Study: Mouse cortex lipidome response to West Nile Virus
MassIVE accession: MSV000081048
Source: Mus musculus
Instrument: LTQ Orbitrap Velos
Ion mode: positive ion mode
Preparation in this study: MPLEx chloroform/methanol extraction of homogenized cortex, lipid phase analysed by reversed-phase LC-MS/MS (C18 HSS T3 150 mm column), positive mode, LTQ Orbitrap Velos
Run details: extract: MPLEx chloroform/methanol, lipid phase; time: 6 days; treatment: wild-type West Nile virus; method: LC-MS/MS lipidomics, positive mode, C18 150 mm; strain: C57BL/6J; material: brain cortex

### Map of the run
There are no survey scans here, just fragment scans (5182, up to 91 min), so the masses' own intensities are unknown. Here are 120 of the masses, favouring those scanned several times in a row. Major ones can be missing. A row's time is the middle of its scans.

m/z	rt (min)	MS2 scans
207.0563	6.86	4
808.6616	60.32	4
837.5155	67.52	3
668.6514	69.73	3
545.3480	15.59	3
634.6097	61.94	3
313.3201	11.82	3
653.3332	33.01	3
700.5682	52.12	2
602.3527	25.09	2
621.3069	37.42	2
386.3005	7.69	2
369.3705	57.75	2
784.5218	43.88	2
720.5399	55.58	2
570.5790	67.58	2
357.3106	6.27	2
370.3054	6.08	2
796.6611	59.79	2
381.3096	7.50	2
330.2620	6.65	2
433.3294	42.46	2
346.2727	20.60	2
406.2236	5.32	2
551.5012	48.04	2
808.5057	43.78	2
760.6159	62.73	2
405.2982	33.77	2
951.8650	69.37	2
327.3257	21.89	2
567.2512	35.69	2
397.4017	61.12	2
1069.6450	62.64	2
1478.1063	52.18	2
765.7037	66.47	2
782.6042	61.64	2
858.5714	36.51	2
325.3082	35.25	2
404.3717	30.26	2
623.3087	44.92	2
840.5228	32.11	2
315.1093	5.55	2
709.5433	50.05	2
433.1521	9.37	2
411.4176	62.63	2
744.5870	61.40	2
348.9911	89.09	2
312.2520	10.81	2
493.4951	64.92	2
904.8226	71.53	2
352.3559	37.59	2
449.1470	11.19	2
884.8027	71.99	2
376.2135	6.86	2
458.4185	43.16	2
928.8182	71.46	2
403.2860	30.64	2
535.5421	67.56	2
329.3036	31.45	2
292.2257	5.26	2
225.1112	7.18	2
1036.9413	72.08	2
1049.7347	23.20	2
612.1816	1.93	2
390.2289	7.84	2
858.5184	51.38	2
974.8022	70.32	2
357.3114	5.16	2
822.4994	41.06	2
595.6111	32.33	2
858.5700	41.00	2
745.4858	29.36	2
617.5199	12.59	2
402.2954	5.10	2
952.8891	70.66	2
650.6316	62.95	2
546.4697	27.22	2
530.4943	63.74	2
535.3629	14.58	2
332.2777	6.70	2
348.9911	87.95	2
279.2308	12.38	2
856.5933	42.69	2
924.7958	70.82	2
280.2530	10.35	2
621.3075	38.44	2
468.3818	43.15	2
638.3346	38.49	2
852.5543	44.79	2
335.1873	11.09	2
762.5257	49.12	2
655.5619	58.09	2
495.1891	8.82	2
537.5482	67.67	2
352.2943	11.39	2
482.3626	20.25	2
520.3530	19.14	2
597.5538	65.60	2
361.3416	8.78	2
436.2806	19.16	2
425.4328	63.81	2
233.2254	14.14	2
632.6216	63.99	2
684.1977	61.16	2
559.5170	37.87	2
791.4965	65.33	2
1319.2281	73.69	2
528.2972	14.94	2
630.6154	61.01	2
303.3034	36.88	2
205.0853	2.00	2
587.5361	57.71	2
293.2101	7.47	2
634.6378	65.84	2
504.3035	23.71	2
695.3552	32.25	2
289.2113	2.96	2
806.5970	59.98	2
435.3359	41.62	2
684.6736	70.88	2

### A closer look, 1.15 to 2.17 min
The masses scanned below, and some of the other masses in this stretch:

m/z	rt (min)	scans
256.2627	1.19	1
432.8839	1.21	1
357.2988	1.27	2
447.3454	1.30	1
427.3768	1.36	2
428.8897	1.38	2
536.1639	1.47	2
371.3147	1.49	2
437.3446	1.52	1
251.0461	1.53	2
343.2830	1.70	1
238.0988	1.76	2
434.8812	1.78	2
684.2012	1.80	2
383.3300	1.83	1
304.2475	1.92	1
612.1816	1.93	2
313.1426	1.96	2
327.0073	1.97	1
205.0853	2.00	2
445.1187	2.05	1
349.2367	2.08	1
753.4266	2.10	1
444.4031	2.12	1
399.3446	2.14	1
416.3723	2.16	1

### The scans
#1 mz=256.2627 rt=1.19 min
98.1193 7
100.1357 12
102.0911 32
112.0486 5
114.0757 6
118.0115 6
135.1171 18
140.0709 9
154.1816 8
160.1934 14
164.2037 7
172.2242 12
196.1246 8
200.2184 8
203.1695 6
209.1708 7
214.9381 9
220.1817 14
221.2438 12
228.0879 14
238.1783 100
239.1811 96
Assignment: Tentative composition C16H34NO+. A better scan would help confirm this.

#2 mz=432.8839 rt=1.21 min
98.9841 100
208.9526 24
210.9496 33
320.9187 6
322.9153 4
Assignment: Reads as inorganic or metal-containing ion.

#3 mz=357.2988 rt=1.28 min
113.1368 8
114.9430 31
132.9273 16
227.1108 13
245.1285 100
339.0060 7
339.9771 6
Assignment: Composition C21H41O4+; not identified further. A better scan would help confirm this. Some main peaks are unassigned, so the spectrum may be mixed.

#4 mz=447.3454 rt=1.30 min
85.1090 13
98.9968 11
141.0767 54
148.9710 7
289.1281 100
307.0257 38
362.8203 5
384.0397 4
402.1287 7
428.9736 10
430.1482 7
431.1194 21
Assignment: Tentative composition C28H47O4+. A better scan would help confirm this. Some main peaks are unassigned, so the spectrum may be mixed.

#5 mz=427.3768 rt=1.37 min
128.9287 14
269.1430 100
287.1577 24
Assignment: Composition C26H51O4+; not identified further. A better scan would help confirm this. Some main peaks are unassigned, so the spectrum may be mixed.

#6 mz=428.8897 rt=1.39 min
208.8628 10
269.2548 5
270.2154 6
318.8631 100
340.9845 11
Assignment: Composition C9H16Cl6O4P+; not identified further. A better scan would help confirm this.

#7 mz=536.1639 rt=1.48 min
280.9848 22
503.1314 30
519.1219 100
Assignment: Reads as siloxane background ion. A better scan would help confirm this.

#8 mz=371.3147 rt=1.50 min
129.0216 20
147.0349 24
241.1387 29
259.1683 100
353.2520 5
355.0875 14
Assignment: Tentative composition C22H43O4+. A better scan would help confirm this. Some main peaks are unassigned, so the spectrum may be mixed.

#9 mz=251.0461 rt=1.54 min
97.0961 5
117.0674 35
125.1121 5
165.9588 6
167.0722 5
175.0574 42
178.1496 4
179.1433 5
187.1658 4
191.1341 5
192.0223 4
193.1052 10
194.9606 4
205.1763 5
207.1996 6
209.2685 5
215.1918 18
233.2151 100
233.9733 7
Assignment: Reads as inorganic or metal-containing ion. A better scan would help confirm this.

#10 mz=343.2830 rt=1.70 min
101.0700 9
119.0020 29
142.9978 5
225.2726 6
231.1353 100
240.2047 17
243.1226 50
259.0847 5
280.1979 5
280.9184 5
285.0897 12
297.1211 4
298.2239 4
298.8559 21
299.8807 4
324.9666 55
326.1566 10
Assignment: Low-mass fragments fit 142.9978 C5H3O5+, 101.0700 C4H9N2O+. No formula scored well. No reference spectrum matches.

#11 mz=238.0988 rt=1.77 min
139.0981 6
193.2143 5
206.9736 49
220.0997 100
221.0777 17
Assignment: Composition C13H17ClNO+; not identified further. A better scan would help confirm this. Some main peaks are unassigned, so the spectrum may be mixed.

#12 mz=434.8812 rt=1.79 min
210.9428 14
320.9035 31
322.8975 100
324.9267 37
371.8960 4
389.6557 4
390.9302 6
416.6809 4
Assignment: Reads as inorganic or metal-containing ion.

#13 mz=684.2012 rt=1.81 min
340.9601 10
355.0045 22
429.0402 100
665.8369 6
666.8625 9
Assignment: Reads as siloxane background ion. A better scan would help confirm this.

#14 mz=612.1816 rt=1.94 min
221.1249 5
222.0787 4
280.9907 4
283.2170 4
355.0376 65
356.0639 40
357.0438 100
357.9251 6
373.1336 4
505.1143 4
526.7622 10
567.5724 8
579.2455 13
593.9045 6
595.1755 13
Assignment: Reads as siloxane background ion. A better scan would help confirm this.

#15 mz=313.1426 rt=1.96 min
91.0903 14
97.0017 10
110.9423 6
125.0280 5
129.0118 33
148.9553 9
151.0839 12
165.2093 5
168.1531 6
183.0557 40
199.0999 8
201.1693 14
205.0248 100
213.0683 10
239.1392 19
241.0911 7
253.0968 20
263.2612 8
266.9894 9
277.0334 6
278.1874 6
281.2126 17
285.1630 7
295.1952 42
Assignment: Tentative composition C19H21O4+. A better scan would help confirm this.

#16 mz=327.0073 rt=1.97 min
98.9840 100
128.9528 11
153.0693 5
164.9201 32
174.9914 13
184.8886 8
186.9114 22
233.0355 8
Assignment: Tentative composition C9H19Cl3O4P+. Likely class: Organic phosphoric acids and derivatives.
Candidates for C9H18Cl3O4P [M+H]+, with the chance of each:
- Tris(1-chloro-2-propyl)phosphate, CC(CCl)OP(=O)(OC(C)CCl)OC(C)CCl 20%
- not listed 80%

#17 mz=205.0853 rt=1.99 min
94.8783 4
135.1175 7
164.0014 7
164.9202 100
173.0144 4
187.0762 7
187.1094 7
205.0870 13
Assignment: Reads as inorganic or metal-containing ion. A better scan would help confirm this.

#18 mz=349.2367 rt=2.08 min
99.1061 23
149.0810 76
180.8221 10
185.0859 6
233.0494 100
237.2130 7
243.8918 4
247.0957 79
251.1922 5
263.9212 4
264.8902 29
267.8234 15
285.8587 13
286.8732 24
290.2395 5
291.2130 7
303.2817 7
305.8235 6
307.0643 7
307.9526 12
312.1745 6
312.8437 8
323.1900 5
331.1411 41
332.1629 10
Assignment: Tentative composition C21H33O4+. A better scan would help confirm this. Some main peaks are unassigned, so the spectrum may be mixed.

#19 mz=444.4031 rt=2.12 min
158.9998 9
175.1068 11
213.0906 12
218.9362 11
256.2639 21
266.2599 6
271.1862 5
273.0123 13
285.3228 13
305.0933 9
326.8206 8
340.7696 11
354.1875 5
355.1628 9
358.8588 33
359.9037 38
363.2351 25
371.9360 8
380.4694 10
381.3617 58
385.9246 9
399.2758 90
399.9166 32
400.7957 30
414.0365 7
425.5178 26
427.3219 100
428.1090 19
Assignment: Tentative composition C26H54NO4+. A better scan would help confirm this. Some main peaks are unassigned, so the spectrum may be mixed.

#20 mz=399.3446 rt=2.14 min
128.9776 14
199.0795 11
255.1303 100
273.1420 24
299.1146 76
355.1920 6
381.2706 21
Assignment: Composition C24H47O4+; not identified further. A better scan would help confirm this. Some main peaks are unassigned, so the spectrum may be mixed.

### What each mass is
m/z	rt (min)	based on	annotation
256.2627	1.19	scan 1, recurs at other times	tentatively C16H34NO+ (perhaps background, or a peak's tail)
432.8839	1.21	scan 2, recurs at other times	probably an inorganic or metal-containing ion (perhaps background, or a peak's tail)
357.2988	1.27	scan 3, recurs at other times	probably C21H41O4+ (the spectrum may be mixed) (perhaps background, or a peak's tail)
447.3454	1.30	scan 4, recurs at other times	tentatively C28H47O4+ (the spectrum may be mixed) (perhaps background, or a peak's tail)
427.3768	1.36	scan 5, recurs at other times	probably C26H51O4+ (the spectrum may be mixed) (perhaps background, or a peak's tail)
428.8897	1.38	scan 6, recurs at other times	probably C9H16Cl6O4P+ (perhaps background, or a peak's tail)
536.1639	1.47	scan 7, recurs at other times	probably a siloxane background ion (perhaps background, or a peak's tail)
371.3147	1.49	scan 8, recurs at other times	tentatively C22H43O4+ (the spectrum may be mixed) (perhaps background, or a peak's tail)
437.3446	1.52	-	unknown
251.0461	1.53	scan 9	probably an inorganic or metal-containing ion
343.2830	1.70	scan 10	unknown
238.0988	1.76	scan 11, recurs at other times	probably C13H17ClNO+ (the spectrum may be mixed) (perhaps background, or a peak's tail)
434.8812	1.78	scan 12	probably an inorganic or metal-containing ion
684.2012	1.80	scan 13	probably a siloxane background ion
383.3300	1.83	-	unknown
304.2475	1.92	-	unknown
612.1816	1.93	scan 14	probably a siloxane background ion
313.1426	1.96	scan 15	tentatively C19H21O4+
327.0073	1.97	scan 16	tentatively C9H19Cl3O4P+
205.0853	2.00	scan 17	probably an inorganic or metal-containing ion
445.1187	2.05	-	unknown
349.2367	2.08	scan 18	tentatively C21H33O4+ (the spectrum may be mixed)
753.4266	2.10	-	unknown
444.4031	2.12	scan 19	tentatively C26H54NO4+ (the spectrum may be mixed)
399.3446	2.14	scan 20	probably C24H47O4+ (the spectrum may be mixed)
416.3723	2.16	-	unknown